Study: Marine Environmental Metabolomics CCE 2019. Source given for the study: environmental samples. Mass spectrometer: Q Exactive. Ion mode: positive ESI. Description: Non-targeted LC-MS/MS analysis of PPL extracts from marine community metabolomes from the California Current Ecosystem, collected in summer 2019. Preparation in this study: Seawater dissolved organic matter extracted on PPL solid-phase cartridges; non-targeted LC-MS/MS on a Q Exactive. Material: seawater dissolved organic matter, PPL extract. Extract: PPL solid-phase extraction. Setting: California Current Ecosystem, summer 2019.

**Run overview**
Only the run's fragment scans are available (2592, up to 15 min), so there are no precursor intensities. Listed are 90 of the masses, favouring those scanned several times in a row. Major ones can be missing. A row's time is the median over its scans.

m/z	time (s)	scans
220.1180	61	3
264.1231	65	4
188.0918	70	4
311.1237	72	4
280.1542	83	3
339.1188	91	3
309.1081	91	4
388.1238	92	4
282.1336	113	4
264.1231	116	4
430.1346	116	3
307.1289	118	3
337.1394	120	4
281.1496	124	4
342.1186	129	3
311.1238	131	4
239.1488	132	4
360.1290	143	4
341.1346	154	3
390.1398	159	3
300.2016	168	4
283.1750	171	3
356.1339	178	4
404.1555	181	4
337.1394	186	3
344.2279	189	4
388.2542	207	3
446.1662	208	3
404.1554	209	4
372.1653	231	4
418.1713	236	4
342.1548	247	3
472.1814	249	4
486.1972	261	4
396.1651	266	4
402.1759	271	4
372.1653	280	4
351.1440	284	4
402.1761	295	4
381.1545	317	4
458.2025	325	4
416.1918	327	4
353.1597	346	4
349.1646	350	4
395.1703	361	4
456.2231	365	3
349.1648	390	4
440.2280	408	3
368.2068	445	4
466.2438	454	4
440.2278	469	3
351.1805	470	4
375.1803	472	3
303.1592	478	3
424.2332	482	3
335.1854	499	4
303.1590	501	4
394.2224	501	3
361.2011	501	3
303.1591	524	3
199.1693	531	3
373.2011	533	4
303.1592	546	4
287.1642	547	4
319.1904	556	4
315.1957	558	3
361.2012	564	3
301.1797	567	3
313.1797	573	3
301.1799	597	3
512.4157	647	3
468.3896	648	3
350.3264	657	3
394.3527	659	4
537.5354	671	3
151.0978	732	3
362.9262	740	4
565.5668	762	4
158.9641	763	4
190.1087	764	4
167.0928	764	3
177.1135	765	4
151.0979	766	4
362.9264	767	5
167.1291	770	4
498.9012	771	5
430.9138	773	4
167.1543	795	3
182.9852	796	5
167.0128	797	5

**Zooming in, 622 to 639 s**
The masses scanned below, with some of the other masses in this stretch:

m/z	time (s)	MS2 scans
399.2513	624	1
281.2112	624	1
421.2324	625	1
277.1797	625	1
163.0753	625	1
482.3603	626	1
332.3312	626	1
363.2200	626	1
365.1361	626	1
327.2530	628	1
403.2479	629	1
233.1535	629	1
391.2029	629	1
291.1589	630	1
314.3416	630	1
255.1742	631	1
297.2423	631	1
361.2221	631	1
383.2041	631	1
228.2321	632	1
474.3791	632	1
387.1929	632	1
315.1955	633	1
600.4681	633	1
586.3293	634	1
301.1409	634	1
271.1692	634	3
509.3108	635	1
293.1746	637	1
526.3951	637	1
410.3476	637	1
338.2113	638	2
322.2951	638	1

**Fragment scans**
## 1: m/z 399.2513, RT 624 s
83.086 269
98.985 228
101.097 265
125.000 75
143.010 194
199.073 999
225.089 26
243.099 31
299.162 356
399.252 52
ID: Fragment formulas: 199.073 C6H16O5P+, 101.097 C6H13O+, 98.985 H4O4P+, 83.086 C6H11+. Best structure, with high confidence: Tri(butoxyethyl)phosphate, CCCCOCCOP(=O)(OCCOCCCC)OCCOCCCC (C18H39O7P, [M+H]+). (p = 0.90). Likely class: Organic phosphoric acids and derivatives.
Possible structures for C18H39O7P [M+H]+ (probability):
0.90 Tri(butoxyethyl)phosphate, CCCCOCCOP(=O)(OCCOCCCC)OCCOCCCC
0.10 something else

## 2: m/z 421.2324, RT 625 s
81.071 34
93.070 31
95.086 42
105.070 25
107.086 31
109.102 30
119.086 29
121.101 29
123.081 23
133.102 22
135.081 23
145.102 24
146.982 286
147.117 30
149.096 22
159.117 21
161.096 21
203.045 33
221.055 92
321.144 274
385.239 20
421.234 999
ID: Comes out with scan 1, and together they fit one molecule, C18H39O7P, as [M+H]+ there and [M+Na]+ here. Peaks explained: 221.055 C6H15NaO5P+, 146.982 C2H5NaO4P+, 95.086 C7H11+. [M+Na]+ of C18H39O7P, probably Tri(butoxyethyl)phosphate, CCCCOCCOP(=O)(OCCOCCCC)OCCOCCCC. (p = 0.77). Likely class: Organic phosphoric acids and derivatives.
Possible structures for C18H39O7P [M+Na]+ (probability):
0.77 Tri(butoxyethyl)phosphate, CCCCOCCOP(=O)(OCCOCCCC)OCCOCCCC
0.06 tris[2-(2-methylpropoxy)ethyl] phosphate, CC(C)COCCOP(=O)(OCCOCC(C)C)OCCOCC(C)C
0.17 something else

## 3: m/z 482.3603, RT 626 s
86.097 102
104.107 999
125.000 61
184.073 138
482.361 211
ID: Fragments: 184.073 C5H15NO4P+, 104.107 C5H14NO+, 86.097 C5H12N+. Probably LPC O-16:0, C24H52NO6P, as [M+H]+. (p = 0.84)

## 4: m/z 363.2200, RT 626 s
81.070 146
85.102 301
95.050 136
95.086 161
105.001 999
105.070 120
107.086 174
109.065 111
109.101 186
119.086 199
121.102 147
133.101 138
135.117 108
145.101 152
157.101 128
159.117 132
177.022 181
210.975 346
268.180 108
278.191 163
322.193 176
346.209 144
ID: Fragments with one fitting formula: 119.086 C9H11+, 109.101 C8H13+, 107.086 C8H11+, 95.086 C7H11+, 85.102 C6H13+.

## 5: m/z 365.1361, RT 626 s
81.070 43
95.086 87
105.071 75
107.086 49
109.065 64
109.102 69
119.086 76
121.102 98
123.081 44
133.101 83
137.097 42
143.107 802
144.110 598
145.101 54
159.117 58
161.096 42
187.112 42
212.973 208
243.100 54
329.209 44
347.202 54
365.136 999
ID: Likely formula C20H22O5 ([M+Na]+, ion C20H22NaO5+). (p = 0.87)

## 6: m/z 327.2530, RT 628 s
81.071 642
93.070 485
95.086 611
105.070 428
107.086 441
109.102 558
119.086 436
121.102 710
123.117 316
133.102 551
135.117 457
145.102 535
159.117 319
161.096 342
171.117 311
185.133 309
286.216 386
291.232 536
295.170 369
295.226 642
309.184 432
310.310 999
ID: Assigned ions: 121.102 C9H13+, 81.071 C6H9+. Best ion formula, uncertain: C19H35O4+. (p = 0.84)

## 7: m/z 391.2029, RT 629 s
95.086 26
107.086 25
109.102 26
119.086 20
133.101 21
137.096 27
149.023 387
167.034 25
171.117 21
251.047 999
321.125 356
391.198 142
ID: Assigned product ions: 321.125 C17H22O4P+, 251.047 C12H12O4P+. Likely formula C22H31O4P ([M+H]+, ion C22H32O4P+). (p = 0.98). Likely class: Organic phosphoric acids and derivatives.
Possible structures for C22H31O4P [M+H]+ (probability):
0.11 bis[4-(2-methylbutan-2-yl)phenyl] hydrogen phosphate, CCC(C)(C)c1ccc(OP(=O)(O)Oc2ccc(C(C)(C)CC)cc2)cc1
0.89 something else

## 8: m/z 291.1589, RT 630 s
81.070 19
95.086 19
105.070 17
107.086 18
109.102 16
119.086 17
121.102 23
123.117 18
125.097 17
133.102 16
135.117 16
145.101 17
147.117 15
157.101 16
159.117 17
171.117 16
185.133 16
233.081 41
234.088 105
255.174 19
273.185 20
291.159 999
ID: Fragments: 121.102 C9H13+, 107.086 C8H11+, 95.086 C7H11+, 81.070 C6H9+. Likely formula C17H22O4 ([M+H]+, ion C17H23O4+). (p = 0.92)

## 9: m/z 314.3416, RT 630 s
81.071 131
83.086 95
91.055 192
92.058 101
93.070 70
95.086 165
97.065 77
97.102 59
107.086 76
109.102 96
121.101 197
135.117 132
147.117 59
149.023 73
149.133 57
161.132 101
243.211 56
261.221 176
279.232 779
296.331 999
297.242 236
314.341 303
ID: Peaks explained: 109.102 C8H13+, 95.086 C7H11+, 81.071 C6H9+. The ion is C20H44NO+.

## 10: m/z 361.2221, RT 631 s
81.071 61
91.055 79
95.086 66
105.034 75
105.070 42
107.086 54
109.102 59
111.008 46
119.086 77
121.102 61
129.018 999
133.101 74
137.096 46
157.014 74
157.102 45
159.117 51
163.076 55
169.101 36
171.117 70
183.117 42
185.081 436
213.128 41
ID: Fragment formulas: 185.081 C9H13O4+, 129.018 C5H5O4+, 119.086 C9H11+, 91.055 C7H7+. Tentatively Tributyl citrate, CCCCOC(=O)CC(O)(CC(=O)OCCCC)C(=O)OCCCC or a related isomer (C18H32O7, [M+H]+). (p = 0.65)

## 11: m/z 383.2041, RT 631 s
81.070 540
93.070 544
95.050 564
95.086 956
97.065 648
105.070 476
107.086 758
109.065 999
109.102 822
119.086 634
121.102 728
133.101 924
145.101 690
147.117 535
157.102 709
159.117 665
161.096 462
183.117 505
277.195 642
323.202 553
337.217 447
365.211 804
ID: Appears at about the same time as scan 10, and the two masses fit one molecule, C18H32O7, as [M+H]+ there and [M+Na]+ here. Tentatively Tributyl citrate, CCCCOC(=O)CC(O)(CC(=O)OCCCC)C(=O)OCCCC or a related isomer (C18H32O7, [M+Na]+). This ion alone may not settle the call. (p = 0.63)

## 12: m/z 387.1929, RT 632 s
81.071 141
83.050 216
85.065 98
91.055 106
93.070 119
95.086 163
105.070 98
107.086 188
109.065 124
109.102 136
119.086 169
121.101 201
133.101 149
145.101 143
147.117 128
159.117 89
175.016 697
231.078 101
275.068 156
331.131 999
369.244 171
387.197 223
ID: Ranked ion formulas (unconfirmed): C24H28NaO3+, score 0.11. Mass differences fit C4H8 to 331.131. Fragments with one fitting formula: 121.101 C9H13+, 119.086 C9H11+, 107.086 C8H11+, 95.086 C7H11+, 83.050 C5H7O+.

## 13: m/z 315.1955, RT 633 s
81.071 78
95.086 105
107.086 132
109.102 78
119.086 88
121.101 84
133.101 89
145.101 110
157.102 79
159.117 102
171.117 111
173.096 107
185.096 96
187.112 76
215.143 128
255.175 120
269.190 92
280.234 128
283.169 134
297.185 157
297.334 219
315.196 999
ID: Assigned ions: 283.169 C19H23O2+, 107.086 C8H11+. The ion is C20H27O3+. (p = 1.00)

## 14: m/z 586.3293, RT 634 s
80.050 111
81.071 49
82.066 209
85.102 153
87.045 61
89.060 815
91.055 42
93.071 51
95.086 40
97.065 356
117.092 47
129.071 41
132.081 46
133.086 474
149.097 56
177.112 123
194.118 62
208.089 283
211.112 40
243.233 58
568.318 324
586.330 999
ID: Fragments with one fitting formula: 133.086 C6H13O3+, 97.065 C6H9O+, 89.060 C4H9O2+, 85.102 C6H13+, 82.066 C5H8N+. Possible markers: 133.086 (polyethylene glycol unit), 89.060 (polyethylene glycol unit).

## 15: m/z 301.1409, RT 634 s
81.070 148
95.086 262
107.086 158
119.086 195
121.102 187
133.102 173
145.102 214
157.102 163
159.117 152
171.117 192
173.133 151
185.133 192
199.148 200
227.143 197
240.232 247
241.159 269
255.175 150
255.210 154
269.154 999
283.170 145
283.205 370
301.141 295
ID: Assigned ions: 227.143 C16H19O+, 95.086 C7H11+. Likely formula C16H22O4 ([M+Na]+, ion C16H22NaO4+). (p = 0.88)

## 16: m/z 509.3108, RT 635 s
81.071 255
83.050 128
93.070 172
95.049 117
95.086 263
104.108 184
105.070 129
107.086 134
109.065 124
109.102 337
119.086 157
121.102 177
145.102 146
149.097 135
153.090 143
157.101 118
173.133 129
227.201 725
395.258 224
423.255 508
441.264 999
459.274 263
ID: Assigned product ions: 441.264 C27H37O5+, 423.255 C27H35O4+, 227.201 C14H27O2+, 109.102 C8H13+, 95.086 C7H11+, 81.071 C6H9+. Likely formula C28H44O8 ([M+H]+, ion C28H45O8+). (p = 0.84)

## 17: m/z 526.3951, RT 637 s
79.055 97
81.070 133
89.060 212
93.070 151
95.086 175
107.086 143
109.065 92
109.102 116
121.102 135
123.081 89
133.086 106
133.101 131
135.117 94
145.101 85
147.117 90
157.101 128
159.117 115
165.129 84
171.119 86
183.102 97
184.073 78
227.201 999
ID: Assigned ions: 227.201 C14H27O2+, 89.060 C4H9O2+. Best ion formula, uncertain: C26H56NO9+. (p = 0.54).
Possible structures for C26H52O9 [M+NH4]+ (probability):
0.14 CCCCCCCCCCCC(=O)OCCOCCOCCOCCOCCOCCOCCO
0.86 something else

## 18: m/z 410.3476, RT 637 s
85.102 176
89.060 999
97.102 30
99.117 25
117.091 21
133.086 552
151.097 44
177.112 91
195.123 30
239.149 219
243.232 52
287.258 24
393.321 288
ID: Assigned product ions: 393.321 C21H45O6+, 239.149 C10H23O6+, 151.097 C6H15O4+, 85.102 C6H13+. Tentatively 2-[2-[2-[2-(2-undecoxyethoxy)ethoxy]ethoxy]ethoxy]ethanol, CCCCCCCCCCCOCCOCCOCCOCCOCCO or a related isomer (C21H44O6, [M+NH4]+). (p = 0.66) Likely class: Organooxygen compounds.

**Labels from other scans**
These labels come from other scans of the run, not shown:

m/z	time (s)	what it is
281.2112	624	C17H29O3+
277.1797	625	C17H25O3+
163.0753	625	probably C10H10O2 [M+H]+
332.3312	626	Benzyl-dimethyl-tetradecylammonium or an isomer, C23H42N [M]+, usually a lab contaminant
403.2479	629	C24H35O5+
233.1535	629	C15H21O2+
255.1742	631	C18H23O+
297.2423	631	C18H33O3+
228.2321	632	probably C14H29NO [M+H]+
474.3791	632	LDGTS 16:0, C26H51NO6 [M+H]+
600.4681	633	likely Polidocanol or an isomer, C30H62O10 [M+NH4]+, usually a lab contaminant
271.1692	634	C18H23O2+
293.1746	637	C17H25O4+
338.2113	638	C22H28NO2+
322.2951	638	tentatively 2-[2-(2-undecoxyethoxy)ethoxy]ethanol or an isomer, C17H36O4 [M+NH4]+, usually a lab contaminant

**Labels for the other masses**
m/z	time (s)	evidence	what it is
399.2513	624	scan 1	Tri(butoxyethyl)phosphate, C18H39O7P [M+H]+, usually a lab contaminant
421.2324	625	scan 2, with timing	probably [M+Na]+ of the molecule that gives 399.2513 (Tri(butoxyethyl)phosphate), usually a lab contaminant
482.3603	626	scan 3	likely LPC O-16:0, C24H52NO6P [M+H]+
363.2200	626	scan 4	not assigned
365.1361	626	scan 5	probably C20H22O5 [M+Na]+
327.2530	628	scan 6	tentatively C19H35O4+
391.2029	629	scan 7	probably C22H31O4P [M+H]+
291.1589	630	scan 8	probably C17H22O4 [M+H]+
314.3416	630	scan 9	probably C20H44NO+
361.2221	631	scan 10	tentatively Tributyl citrate or an isomer, C18H32O7 [M+H]+, usually a lab contaminant
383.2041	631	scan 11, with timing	probably [M+Na]+ of the molecule that gives 361.2221 (tentatively Tributyl citrate or an isomer), usually a lab contaminant
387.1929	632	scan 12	not assigned
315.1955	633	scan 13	C20H27O3+
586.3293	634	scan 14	not assigned
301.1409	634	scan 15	probably C16H22O4 [M+Na]+
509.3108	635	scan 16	probably C28H44O8 [M+H]+
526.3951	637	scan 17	tentatively C26H56NO9+
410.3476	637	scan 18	tentatively 2-[2-[2-[2-(2-undecoxyethoxy)ethoxy]ethoxy]ethoxy]ethanol or an isomer, C21H44O6 [M+NH4]+, usually a lab contaminant

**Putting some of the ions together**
- At 624 s, 2 masses probably come from one molecule, Tri(butoxyethyl)phosphate (C18H39O7P), usually a lab contaminant: 399.2513 [M+H]+ and 421.2324 [M+Na]+.
- At 631 s, 2 masses probably come from one molecule, tentatively Tributyl citrate or an isomer (C18H32O7), usually a lab contaminant: 361.2221 [M+H]+ and 383.2041 [M+Na]+.